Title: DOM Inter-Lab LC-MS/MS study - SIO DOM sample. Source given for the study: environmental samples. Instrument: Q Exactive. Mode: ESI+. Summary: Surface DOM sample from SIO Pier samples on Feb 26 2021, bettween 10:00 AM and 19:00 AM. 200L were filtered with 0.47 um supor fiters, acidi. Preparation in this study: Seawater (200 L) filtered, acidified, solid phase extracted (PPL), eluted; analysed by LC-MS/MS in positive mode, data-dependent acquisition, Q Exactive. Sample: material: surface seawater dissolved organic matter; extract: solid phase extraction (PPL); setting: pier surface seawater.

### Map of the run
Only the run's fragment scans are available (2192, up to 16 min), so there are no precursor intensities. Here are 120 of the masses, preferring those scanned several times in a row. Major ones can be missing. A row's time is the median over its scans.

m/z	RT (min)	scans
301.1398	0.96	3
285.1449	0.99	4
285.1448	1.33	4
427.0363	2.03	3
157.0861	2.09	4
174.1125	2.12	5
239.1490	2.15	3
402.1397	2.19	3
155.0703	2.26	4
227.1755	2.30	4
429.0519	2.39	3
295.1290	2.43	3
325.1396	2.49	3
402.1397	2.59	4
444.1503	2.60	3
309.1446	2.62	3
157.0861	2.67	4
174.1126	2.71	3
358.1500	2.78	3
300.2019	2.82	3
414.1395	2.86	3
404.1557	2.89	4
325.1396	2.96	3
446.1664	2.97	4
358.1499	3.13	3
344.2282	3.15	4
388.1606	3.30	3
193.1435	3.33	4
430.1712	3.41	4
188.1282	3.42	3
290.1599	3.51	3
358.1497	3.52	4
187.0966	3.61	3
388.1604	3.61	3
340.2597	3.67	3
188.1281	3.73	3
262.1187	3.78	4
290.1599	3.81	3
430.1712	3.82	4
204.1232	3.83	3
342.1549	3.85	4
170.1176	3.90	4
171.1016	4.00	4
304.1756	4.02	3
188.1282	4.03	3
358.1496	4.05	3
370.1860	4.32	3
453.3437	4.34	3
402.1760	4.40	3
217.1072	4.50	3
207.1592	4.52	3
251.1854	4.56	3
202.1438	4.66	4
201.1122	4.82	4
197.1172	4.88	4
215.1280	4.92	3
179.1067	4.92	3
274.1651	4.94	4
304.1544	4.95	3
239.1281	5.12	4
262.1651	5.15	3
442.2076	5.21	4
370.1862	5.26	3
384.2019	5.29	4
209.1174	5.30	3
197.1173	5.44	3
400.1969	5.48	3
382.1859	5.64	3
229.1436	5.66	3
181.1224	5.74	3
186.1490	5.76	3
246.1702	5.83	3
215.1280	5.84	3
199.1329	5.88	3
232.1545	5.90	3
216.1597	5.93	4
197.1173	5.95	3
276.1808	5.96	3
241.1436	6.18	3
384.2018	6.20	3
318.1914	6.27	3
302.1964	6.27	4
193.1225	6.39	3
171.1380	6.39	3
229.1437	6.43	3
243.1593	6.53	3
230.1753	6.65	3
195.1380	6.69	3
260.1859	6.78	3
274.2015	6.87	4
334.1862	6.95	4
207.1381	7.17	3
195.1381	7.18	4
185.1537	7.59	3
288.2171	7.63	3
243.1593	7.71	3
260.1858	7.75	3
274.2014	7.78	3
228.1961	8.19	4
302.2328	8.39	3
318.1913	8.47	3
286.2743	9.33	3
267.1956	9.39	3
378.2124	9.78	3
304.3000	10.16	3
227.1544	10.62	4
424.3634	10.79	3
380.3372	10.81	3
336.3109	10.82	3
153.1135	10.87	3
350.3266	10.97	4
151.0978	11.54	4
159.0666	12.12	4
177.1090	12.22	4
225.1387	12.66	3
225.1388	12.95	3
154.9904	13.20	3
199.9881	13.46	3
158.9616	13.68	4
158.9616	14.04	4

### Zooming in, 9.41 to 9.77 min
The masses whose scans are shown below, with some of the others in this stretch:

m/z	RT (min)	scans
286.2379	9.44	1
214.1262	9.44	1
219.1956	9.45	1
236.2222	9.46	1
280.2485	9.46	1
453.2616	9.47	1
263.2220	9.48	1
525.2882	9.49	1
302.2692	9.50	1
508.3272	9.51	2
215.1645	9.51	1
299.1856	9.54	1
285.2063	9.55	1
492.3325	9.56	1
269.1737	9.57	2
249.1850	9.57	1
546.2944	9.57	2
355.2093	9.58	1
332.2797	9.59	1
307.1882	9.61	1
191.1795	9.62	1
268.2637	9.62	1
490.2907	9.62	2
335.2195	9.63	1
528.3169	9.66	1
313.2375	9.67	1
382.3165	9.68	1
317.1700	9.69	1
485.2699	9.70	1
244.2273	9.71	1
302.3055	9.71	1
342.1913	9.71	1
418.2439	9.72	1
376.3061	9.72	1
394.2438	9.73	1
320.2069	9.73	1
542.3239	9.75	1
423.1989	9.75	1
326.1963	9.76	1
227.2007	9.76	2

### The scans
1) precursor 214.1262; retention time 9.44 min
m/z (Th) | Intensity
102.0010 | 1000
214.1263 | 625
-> Best structure, with high confidence: Octhilinone, CCCCCCCCn1sccc1=O (C11H19NOS, [M+H]+). Estimated probability 0.93.
Possible structures for C11H19NOS [M+H]+ (probability): Octhilinone, CCCCCCCCn1sccc1=O, p=0.93; not listed, p=0.07
Annotated peaks: m/z 102.0010 C3H4NOS+ (C8H16 lost); m/z 214.1263 C11H20NOS+ (precursor)

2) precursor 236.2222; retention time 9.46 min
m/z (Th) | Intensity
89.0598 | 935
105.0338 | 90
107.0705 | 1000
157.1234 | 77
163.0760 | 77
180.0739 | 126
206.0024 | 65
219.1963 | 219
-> Ion C12H30NO3+, likely [M+NH4]+ of C12H26O3; structure open. Estimated probability 0.95. Class: Organooxygen compounds.
Possible structures for C12H26O3 [M+NH4]+ (probability): 2-(2-octoxyethoxy)ethanol, CCCCCCCCOCCOCCO, p=0.42; 1-methoxy-3-octoxypropan-2-ol, CCCCCCCCOCC(O)COC, p=0.04; not listed, p=0.54
Annotated peaks: m/z 107.0705 C4H11O3+ (C8H19N lost); m/z 219.1963 C12H27O3+ (NH3 lost)

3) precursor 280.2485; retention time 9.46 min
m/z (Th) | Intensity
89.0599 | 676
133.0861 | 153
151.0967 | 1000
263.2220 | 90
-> Ion C14H34NO4+, likely [M+NH4]+ of C14H30O4; structure open. Estimated probability 0.99. Class: Organooxygen compounds.
Possible structures for C14H30O4 [M+NH4]+ (probability): 2-[2-(2-octoxyethoxy)ethoxy]ethanol, CCCCCCCCOCCOCCOCCO, p=0.43; not listed, p=0.57
Annotated peaks: m/z 151.0967 C6H15O4+ (C8H19N lost); m/z 263.2220 C14H31O4+ (NH3 lost)

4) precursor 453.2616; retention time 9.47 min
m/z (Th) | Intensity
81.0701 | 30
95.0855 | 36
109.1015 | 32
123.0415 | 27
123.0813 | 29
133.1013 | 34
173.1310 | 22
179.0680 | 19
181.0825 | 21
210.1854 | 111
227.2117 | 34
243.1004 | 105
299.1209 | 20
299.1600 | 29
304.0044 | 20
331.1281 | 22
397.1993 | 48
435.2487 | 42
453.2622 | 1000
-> Neutral losses: C4H8 to 397.1993. Small ions: 133.1013 C10H13+, 109.1015 C8H13+, 95.0855 C7H11+, 81.0701 C6H9+. No formula scored well. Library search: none.

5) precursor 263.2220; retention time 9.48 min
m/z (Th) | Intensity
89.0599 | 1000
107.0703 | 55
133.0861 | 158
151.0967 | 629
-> Elutes with scan 3, and together they fit one molecule, C14H30O4, as [M+NH4]+ there and [M+H]+ here. [M+H]+ of C14H30O4, probably 2-[2-(2-octoxyethoxy)ethoxy]ethanol, CCCCCCCCOCCOCCOCCO. Estimated probability 0.77. Class: Organooxygen compounds.
Possible structures for C14H30O4 [M+H]+ (probability): 2-[2-(2-octoxyethoxy)ethoxy]ethanol, CCCCCCCCOCCOCCOCCO, p=0.77; 2-[2-[2-(2-ethylhexoxy)ethoxy]ethoxy]ethanol, CCCCC(CC)COCCOCCOCCO, p=0.03; not listed, p=0.20
Annotated peaks: m/z 107.0703 C4H11O3+ (*OCCOCCO); m/z 151.0967 C6H15O4+ (*OCCOCCOCCO)

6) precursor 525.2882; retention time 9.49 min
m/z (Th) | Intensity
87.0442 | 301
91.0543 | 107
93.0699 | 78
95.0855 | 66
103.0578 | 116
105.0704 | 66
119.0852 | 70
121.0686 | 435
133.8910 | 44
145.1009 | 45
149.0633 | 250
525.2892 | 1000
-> Candidate ion formulas, none certain: C28H45O7S+, score 0.85. If right, neutral C28H44O7S, [M+H]+. Assuming C28H45O7S+: peaks explained: 149.0633 C6H13O2S+, 145.1009 C11H13+, 121.0686 C5H13OS+, 119.0852 C9H11+, 105.0704 C8H9+, 103.0578 C5H11S+, 95.0855 C7H11+, 93.0699 C7H9+, 91.0543 C7H7+, 87.0442 C4H7O2+. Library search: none.

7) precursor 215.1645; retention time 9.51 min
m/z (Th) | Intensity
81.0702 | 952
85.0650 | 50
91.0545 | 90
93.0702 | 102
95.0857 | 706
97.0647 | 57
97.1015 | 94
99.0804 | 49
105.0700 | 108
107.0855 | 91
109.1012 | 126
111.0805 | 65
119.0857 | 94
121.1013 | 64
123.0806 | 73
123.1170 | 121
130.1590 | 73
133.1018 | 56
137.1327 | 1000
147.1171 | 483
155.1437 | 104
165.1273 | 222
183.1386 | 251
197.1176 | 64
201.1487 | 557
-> Ion C12H23O3+, likely [M+H]+ of C12H22O3; structure open. Estimated probability 0.96.
Annotated peaks: m/z 81.0702 C6H9+ (C6H14O3 lost); m/z 85.0650 C5H9O+ (C7H14O2 lost); m/z 91.0545 C7H7+; m/z 93.0702 C7H9+; m/z 95.0857 C7H11+ (C5H12O3 lost); m/z 97.0647 C6H9O+ (C6H14O2 lost); m/z 97.1015 C7H13+ (C5H10O3 lost); m/z 99.0804 C6H11O+ (C6H12O2 lost); m/z 105.0700 C8H9+; m/z 107.0855 C8H11+; m/z 109.1012 C8H13+ (C4H10O3 lost); m/z 111.0805 C7H11O+ (C5H12O2 lost); m/z 119.0857 C9H11+; m/z 121.1013 C9H13+; m/z 123.1170 C9H15+ (C3H8O3 lost); m/z 133.1018 C10H13+; m/z 137.1327 C10H17+ (C2H6O3 lost); m/z 147.1171 C11H15+; m/z 155.1437 C10H19O+ (C2H4O2 lost); m/z 165.1273 C11H17O+; m/z 183.1386 C11H19O2+ (CH4O lost); m/z 201.1487 C11H21O3+ (CH2 lost)

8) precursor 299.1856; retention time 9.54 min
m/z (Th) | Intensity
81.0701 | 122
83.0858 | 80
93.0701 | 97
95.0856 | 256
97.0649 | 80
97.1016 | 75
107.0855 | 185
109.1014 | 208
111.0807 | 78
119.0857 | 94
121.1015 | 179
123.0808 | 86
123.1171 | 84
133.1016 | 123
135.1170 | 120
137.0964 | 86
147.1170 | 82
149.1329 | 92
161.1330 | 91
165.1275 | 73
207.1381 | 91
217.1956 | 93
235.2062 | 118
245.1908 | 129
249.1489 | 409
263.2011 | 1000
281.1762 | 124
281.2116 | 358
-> The ion is C16H27O5+. Another ion of the same compound would help confirm this.

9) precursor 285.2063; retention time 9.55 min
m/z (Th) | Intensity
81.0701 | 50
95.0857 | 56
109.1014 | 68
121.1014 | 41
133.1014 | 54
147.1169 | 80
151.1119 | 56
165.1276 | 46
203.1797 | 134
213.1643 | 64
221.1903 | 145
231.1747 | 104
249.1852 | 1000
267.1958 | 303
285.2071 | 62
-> The ion is C16H29O4+. Estimated probability 1.00.
Annotated peaks: m/z 81.0701 C6H9+; m/z 95.0857 C7H11+ (C9H18O4 lost); m/z 109.1014 C8H13+ (C8H16O4 lost); m/z 121.1014 C9H13+ (C7H16O4 lost); m/z 133.1014 C10H13+; m/z 147.1169 C11H15+; m/z 151.1119 C10H15O+ (C6H14O3 lost); m/z 165.1276 C11H17O+ (C5H12O3 lost); m/z 203.1797 C15H23+; m/z 213.1643 C16H21+; m/z 221.1903 C15H25O+ (CH2O2 + H2O lost); m/z 231.1747 C16H23O+ (3 H2O lost); m/z 249.1852 C16H25O2+ (2 H2O lost); m/z 267.1958 C16H27O3+ (H2O lost); m/z 285.2071 C16H29O4+ (precursor)

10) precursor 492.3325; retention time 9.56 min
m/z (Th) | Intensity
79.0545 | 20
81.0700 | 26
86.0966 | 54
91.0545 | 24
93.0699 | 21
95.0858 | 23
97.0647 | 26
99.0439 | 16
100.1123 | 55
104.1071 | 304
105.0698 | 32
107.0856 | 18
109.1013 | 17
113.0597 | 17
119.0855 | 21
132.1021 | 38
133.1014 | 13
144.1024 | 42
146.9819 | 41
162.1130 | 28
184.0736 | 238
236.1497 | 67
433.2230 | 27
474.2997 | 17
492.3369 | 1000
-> [M+H]+ of LDGTS 18:5, C28H45NO6 (rule-based lipid annotation). The chain is known only by its carbons and double bonds.
Annotated peaks: m/z 79.0545 C6H7+; m/z 81.0700 C6H9+; m/z 91.0545 C7H7+; m/z 93.0699 C7H9+; m/z 95.0858 C7H11+; m/z 97.0647 C6H9O+; m/z 99.0439 C5H7O2+; m/z 100.1123 C6H14N+; m/z 105.0698 C8H9+; m/z 107.0856 C8H11+; m/z 109.1013 C8H13+; m/z 113.0597 C6H9O2+; m/z 119.0855 C9H11+; m/z 132.1021 C6H14NO2+; m/z 133.1014 C10H13+; m/z 144.1024 C7H14NO2+; m/z 162.1130 C7H16NO3+; m/z 236.1497 C10H22NO5+; m/z 492.3369 C28H46NO6+ (precursor)

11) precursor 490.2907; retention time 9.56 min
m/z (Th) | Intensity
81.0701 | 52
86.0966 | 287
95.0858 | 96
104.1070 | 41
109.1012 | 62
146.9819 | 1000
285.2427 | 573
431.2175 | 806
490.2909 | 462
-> Tentatively the lipid LPC 14:0 (C22H46NO7P, [M+Na]+). Estimated probability 0.66.
Annotated peaks: m/z 81.0701 C6H9+; m/z 86.0966 C5H12N+; m/z 95.0858 C7H11+; m/z 104.1070 C5H14NO+; m/z 109.1012 C8H13+; m/z 146.9819 C2H5NaO4P+; m/z 285.2427 C17H33O3+; m/z 431.2175 C19H37NaO7P+ (C3H9N lost); m/z 490.2909 C22H46NNaO7P+ (precursor)

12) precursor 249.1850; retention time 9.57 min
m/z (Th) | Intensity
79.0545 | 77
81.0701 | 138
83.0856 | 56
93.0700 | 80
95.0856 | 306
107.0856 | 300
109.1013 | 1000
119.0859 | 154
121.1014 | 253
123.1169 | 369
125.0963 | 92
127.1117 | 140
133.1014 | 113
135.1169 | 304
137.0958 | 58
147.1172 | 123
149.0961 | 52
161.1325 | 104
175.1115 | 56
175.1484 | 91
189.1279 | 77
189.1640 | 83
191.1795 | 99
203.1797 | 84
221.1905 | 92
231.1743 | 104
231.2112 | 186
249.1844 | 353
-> The ion is C16H25O2+. Estimated probability 1.00.
Annotated peaks: m/z 79.0545 C6H7+ (C10H18O2 lost); m/z 81.0701 C6H9+ (C10H16O2 lost); m/z 83.0856 C6H11+ (C10H14O2 lost); m/z 93.0700 C7H9+ (C9H16O2 lost); m/z 95.0856 C7H11+ (C9H14O2 lost); m/z 107.0856 C8H11+ (C8H14O2 lost); m/z 109.1013 C8H13+ (C8H12O2 lost); m/z 119.0859 C9H11+ (C7H14O2 lost); m/z 121.1014 C9H13+ (C7H12O2 lost); m/z 123.1169 C9H15+ (C7H10O2 lost); m/z 125.0963 C8H13O+ (C8H12O lost); m/z 127.1117 C8H15O+ (C8H10O lost); m/z 133.1014 C10H13+ (C6H12O2 lost); m/z 135.1169 C10H15+ (C6H10O2 lost); m/z 137.0958 C9H13O+ (C7H12O lost); m/z 147.1172 C11H15+ (C5H10O2 lost); m/z 149.0961 C10H13O+ (C6H12O lost); m/z 161.1325 C12H17+ (C4H8O2 lost); m/z 175.1115 C12H15O+ (C4H10O lost); m/z 175.1484 C13H19+ (C3H6O2 lost); m/z 189.1279 C13H17O+ (C3H8O lost); m/z 189.1640 C14H21+ (C2H4O2 lost); m/z 191.1795 C14H23+ (C2H2O2 lost); m/z 203.1797 C15H23+ (CH2O2 lost); m/z 221.1905 C15H25O+ (CO lost); m/z 231.1743 C16H23O+ (H2O lost); m/z 249.1844 C16H25O2+ (precursor)

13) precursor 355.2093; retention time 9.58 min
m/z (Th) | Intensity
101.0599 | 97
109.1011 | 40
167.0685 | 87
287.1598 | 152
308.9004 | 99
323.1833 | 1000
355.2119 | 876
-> Neutral losses: CH4O to 323.1833. Small ions: 101.0599 C5H9O2+. Candidate ion formulas, none certain: C17H32NaO6+, score 0.09. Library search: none.

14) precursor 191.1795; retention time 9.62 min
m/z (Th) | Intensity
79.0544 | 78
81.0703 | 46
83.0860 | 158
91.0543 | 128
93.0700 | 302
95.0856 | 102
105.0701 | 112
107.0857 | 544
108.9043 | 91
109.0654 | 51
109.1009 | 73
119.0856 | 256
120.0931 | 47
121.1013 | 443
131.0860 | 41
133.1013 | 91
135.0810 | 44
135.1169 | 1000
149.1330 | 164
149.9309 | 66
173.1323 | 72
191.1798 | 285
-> The ion is C14H23+. May be an in-source fragment. Estimated probability 1.00.
Annotated peaks: m/z 79.0544 C6H7+ (C8H16 lost); m/z 81.0703 C6H9+ (C8H14 lost); m/z 83.0860 C6H11+ (C8H12 lost); m/z 91.0543 C7H7+ (C7H16 lost); m/z 93.0700 C7H9+ (C7H14 lost); m/z 95.0856 C7H11+ (C7H12 lost); m/z 105.0701 C8H9+ (C6H14 lost); m/z 107.0857 C8H11+ (C6H12 lost); m/z 109.1009 C8H13+ (C6H10 lost); m/z 119.0856 C9H11+ (C5H12 lost); m/z 121.1013 C9H13+ (C5H10 lost); m/z 133.1013 C10H13+ (C4H10 lost); m/z 135.1169 C10H15+ (C4H8 lost); m/z 149.1330 C11H17+ (C3H6 lost); m/z 191.1798 C14H23+ (precursor)

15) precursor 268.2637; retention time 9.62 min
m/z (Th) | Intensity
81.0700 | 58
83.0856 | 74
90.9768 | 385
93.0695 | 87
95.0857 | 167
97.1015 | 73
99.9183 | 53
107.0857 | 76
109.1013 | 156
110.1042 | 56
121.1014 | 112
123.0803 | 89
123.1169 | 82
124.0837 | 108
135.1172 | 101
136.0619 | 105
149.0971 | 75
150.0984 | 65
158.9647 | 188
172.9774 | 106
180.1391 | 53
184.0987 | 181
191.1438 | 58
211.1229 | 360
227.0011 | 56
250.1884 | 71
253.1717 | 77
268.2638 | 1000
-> Ion formula probably C17H34NO+. Another ion of the same compound would help confirm this.

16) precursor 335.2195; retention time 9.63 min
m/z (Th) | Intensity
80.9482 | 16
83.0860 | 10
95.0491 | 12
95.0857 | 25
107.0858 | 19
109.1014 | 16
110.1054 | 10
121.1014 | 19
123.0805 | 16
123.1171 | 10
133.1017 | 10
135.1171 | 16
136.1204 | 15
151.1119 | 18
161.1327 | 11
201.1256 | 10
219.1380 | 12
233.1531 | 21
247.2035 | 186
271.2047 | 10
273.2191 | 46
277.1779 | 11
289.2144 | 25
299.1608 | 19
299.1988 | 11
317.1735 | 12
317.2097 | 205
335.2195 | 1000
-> Ion C18H32NaO4+, likely [M+Na]+ of C18H32O4; structure open. Estimated probability 0.76.
Annotated peaks: m/z 83.0860 C6H11+; m/z 95.0491 C6H7O+; m/z 95.0857 C7H11+; m/z 107.0858 C8H11+; m/z 109.1014 C8H13+; m/z 121.1014 C9H13+; m/z 123.0805 C8H11O+; m/z 123.1171 C9H15+; m/z 133.1017 C10H13+; m/z 135.1171 C10H15+; m/z 151.1119 C10H15O+ (C8H17NaO3 lost); m/z 161.1327 C12H17+; m/z 201.1256 C12H18NaO+ (C6H14O3 lost); m/z 233.1531 C15H21O2+; m/z 247.2035 C15H28NaO+ (C3H4O3 lost); m/z 273.2191 C17H30NaO+ (CH2O3 lost); m/z 277.1779 C15H26NaO3+ (C3H6O lost); m/z 289.2144 C17H30NaO2+ (CH2O2 lost); m/z 317.2097 C18H30NaO3+ (H2O lost); m/z 335.2195 C18H32NaO4+ (precursor)

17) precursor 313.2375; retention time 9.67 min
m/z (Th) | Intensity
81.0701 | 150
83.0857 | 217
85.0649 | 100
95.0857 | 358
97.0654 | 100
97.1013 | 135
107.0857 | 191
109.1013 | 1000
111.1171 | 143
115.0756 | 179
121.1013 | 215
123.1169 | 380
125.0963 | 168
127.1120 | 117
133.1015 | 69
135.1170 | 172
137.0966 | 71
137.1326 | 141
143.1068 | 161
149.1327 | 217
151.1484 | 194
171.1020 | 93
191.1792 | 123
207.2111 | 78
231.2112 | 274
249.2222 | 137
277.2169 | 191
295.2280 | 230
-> Appears at about the same time as scan 16, and the two masses fit one molecule, C18H32O4, as [M+Na]+ there and [M+H]+ here. The ion is then C18H33O4+.
Annotated peaks: m/z 81.0701 C6H9+; m/z 83.0857 C6H11+; m/z 95.0857 C7H11+; m/z 97.0654 C6H9O+; m/z 97.1013 C7H13+; m/z 107.0857 C8H11+; m/z 109.1013 C8H13+; m/z 111.1171 C8H15+; m/z 121.1013 C9H13+ (C9H20O4 lost); m/z 123.1169 C9H15+ (C9H18O4 lost); m/z 125.0963 C8H13O+ (C10H20O3 lost); m/z 133.1015 C10H13+; m/z 135.1170 C10H15+ (C8H18O4 lost); m/z 137.0966 C9H13O+ (C9H20O3 lost); m/z 137.1326 C10H17+ (C8H16O4 lost); m/z 149.1327 C11H17+ (C7H16O4 lost); m/z 151.1484 C11H19+ (C7H14O4 lost); m/z 191.1792 C14H23+ (C4H10O4 lost); m/z 207.2111 C15H27+ (C3H6O4 lost); m/z 231.2112 C17H27+; m/z 249.2222 C17H29O+ (CH2O2 + H2O lost); m/z 277.2169 C18H29O2+ (2 H2O lost); m/z 295.2280 C18H31O3+ (H2O lost)

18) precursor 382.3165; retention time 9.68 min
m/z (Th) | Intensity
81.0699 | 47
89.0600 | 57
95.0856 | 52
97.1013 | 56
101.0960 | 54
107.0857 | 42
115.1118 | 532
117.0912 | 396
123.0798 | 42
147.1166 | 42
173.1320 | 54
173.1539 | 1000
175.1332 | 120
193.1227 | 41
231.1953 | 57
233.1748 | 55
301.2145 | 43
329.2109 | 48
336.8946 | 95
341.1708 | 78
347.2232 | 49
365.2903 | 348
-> Ion C19H44NO6+, likely [M+NH4]+ of C19H40O6; structure open. Estimated probability 0.96. Class: Organooxygen compounds.
Possible structures for C19H40O6 [M+NH4]+ (probability): 5,8,11,14-tetramethyl-4,7,10,13,16-pentaoxaicosan-2-ol, CCCCOCC(C)OCC(C)OCC(C)OCC(C)OCC(C)O, p=0.47; CCCCOC(C)COC(C)COC(C)COC(C)COC(C)CO, p=0.11; CC(C)COC(C)COC(C)COC(C)COC(C)COC(C)CO, p=0.09; not listed, p=0.33
Annotated peaks: m/z 81.0699 C6H9+; m/z 89.0600 C4H9O2+; m/z 95.0856 C7H11+; m/z 97.1013 C7H13+; m/z 101.0960 C6H13O+; m/z 107.0857 C8H11+; m/z 115.1118 C7H15O+; m/z 117.0912 C6H13O2+; m/z 123.0798 C8H11O+; m/z 147.1166 C11H15+; m/z 173.1320 C13H17+; m/z 173.1539 C10H21O2+; m/z 175.1332 C9H19O3+; m/z 193.1227 C12H17O2+; m/z 365.2903 C19H41O6+ (NH3 lost)

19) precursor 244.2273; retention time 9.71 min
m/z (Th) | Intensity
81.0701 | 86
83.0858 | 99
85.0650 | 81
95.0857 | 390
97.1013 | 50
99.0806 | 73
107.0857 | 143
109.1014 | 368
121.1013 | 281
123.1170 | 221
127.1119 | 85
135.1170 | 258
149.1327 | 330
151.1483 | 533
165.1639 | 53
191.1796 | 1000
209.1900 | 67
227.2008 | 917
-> The ion is C14H30NO2+. Estimated probability 1.00.
Annotated peaks: m/z 81.0701 C6H9+; m/z 83.0858 C6H11+ (C8H19NO2 lost); m/z 85.0650 C5H9O+ (C9H21NO lost); m/z 95.0857 C7H11+; m/z 97.1013 C7H13+ (C7H17NO2 lost); m/z 99.0806 C6H11O+ (C8H19NO lost); m/z 107.0857 C8H11+; m/z 109.1014 C8H13+; m/z 121.1013 C9H13+; m/z 123.1170 C9H15+; m/z 127.1119 C8H15O+ (C6H15NO lost); m/z 149.1327 C11H17+; m/z 151.1483 C11H19+; m/z 165.1639 C12H21+; m/z 191.1796 C14H23+ (2 H2O + NH3 lost); m/z 209.1900 C14H25O+ (H2O + NH3 lost); m/z 227.2008 C14H27O2+ (NH3 lost)

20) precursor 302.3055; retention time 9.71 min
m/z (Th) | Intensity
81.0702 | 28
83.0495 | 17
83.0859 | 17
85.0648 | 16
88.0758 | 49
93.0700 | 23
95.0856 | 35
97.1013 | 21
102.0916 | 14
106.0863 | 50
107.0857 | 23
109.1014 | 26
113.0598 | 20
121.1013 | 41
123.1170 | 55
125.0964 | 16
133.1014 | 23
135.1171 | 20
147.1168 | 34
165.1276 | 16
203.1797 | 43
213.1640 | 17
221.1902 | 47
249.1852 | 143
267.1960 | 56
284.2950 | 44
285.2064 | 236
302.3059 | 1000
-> Ion formula probably C18H40NO2+.

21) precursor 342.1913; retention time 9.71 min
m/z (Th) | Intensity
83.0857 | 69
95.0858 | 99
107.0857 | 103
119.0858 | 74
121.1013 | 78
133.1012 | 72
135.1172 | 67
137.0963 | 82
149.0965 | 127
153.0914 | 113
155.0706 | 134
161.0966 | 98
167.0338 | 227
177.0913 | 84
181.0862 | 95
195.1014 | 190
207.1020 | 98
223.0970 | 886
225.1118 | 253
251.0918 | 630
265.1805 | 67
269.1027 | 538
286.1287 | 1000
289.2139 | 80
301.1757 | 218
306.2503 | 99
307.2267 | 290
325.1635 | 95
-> The ion is C17H28NO6+. Estimated probability 0.97.
Annotated peaks: m/z 83.0857 C6H11+; m/z 95.0858 C7H11+; m/z 107.0857 C8H11+; m/z 119.0858 C9H11+; m/z 121.1013 C9H13+; m/z 133.1012 C10H13+; m/z 135.1172 C10H15+; m/z 137.0963 C9H13O+; m/z 149.0965 C10H13O+ (C7H15NO5 lost); m/z 153.0914 C9H13O2+ (C8H15NO4 lost); m/z 155.0706 C8H11O3+ (C9H17NO3 lost); m/z 161.0966 C11H13O+ (C6H15NO5 lost); m/z 167.0338 C8H7O4+ (C9H21NO2 lost); m/z 177.0913 C11H13O2+ (C6H15NO4 lost); m/z 181.0862 C10H13O3+ (C7H15NO3 lost); m/z 195.1014 C11H15O3+ (C6H13NO3 lost); m/z 207.1020 C12H15O3+ (C5H13NO3 lost); m/z 223.0970 C12H15O4+ (C5H13NO2 lost); m/z 225.1118 C12H17O4+ (C5H11NO2 lost); m/z 265.1805 C16H25O3+ (CH3NO3 lost); m/z 269.1027 C13H17O6+ (C4H11N lost); m/z 286.1287 C13H20NO6+ (C4H8 lost)

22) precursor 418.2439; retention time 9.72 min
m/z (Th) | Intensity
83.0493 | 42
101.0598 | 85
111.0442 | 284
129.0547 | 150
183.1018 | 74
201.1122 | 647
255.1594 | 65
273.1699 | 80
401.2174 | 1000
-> The ion is C20H36NO8+. Estimated probability 1.00. Class: Carboxylic acids and derivatives.
Annotated peaks: m/z 83.0493 C5H7O+; m/z 101.0598 C5H9O2+; m/z 111.0442 C6H7O2+; m/z 129.0547 C6H9O3+; m/z 183.1018 C10H15O3+; m/z 201.1122 C10H17O4+; m/z 255.1594 C14H23O4+ (C6H13NO4 lost); m/z 273.1699 C14H25O5+ (C6H11NO3 lost); m/z 401.2174 C20H33O8+ (NH3 lost)

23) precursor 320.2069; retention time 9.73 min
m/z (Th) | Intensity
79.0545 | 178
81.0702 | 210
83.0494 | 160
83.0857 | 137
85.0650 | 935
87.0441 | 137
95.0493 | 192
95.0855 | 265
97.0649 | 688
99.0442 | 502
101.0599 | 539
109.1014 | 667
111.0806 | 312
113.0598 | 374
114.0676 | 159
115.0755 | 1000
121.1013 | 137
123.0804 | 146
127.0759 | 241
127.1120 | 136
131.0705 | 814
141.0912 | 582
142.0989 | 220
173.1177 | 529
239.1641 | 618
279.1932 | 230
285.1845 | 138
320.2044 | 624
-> Candidate ion formulas, none certain: C15H30NO6+, score 0.86. Assuming C15H30NO6+: fragment formulas: 239.1641 C14H23O3+, 173.1177 C9H17O3+, 141.0912 C8H13O2+, 131.0705 C6H11O3+, 127.1120 C8H15O+, 127.0759 C7H11O2+, 123.0804 C8H11O+, 121.1013 C9H13+, 115.0755 C6H11O2+, 113.0598 C6H9O2+, 111.0806 C7H11O+, 109.1014 C8H13+, 101.0599 C5H9O2+, 99.0442 C5H7O2+, 97.0649 C6H9O+, 95.0855 C7H11+, 95.0493 C6H7O+, 87.0441 C4H7O2+, 85.0650 C5H9O+, 83.0857 C6H11+, 83.0494 C5H7O+, 81.0702 C6H9+, 79.0545 C6H7+. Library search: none.

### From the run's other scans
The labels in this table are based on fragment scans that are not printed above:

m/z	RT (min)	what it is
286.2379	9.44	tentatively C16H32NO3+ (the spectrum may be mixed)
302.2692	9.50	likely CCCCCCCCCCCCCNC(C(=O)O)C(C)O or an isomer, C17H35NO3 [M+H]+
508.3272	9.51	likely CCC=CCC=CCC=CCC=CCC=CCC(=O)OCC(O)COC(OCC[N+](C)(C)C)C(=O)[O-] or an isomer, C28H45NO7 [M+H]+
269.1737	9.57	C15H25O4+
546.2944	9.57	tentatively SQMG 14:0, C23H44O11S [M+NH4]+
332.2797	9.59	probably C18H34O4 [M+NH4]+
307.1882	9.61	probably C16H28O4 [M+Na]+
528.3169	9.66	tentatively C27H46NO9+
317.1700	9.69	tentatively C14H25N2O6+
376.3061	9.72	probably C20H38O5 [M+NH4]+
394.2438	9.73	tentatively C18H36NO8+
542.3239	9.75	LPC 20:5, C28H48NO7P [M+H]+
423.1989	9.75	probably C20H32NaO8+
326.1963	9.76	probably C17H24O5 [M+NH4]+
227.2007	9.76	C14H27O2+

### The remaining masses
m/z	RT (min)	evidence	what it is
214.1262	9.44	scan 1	Octhilinone, C11H19NOS [M+H]+, usually a lab contaminant
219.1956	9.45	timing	probably [M+H]+ of the molecule that gives 236.2222 (C12H26O3)
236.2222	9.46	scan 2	probably C12H26O3 [M+NH4]+
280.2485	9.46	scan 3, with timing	probably [M+NH4]+ of the molecule that gives 263.2220 (likely 2-[2-(2-octoxyethoxy)ethoxy]ethanol), usually a lab contaminant
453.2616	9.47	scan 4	unassigned
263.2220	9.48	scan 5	likely 2-[2-(2-octoxyethoxy)ethoxy]ethanol, C14H30O4 [M+H]+, usually a lab contaminant
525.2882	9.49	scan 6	unassigned
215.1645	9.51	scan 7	probably C12H22O3 [M+H]+
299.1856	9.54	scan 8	probably C16H27O5+
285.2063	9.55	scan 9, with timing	probably [M+H]+ of the molecule that gives 307.1882 (C16H28O4)
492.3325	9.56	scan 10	LDGTS 18:5, C28H45NO6 [M+H]+
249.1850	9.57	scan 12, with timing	probably [M+H-2H2O]+ of the molecule that gives 307.1882 (C16H28O4)
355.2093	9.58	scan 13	unassigned
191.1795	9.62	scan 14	C14H23+
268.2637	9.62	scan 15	tentatively C17H34NO+
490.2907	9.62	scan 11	tentatively LPC 14:0, C22H46NO7P [M+Na]+
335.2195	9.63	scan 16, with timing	probably [M+Na]+ of the molecule that gives 313.2375 (C18H32O4)
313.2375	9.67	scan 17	probably C18H32O4 [M+H]+
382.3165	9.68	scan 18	probably C19H40O6 [M+NH4]+
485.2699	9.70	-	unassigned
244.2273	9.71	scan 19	C14H30NO2+
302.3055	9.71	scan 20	tentatively C18H40NO2+
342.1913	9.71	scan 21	C17H28NO6+
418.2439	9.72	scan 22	C20H36NO8+
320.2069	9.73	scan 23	unassigned

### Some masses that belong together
- At 9.46 min, 2 masses probably come from one molecule, C12H26O3: 236.2222 [M+NH4]+ and 219.1956 [M+H]+.
- At 9.48 min, 2 masses probably come from one molecule, likely 2-[2-(2-octoxyethoxy)ethoxy]ethanol (C14H30O4), usually a lab contaminant: 263.2220 [M+H]+ and 280.2485 [M+NH4]+.
- At 9.61 min, 3 masses probably come from one molecule, C16H28O4: 307.1882 [M+Na]+, 285.2063 [M+H]+ and 249.1850 [M+H-2H2O]+.
- At 9.67 min, 2 masses probably come from one molecule, C18H32O4: 313.2375 [M+H]+ and 335.2195 [M+Na]+.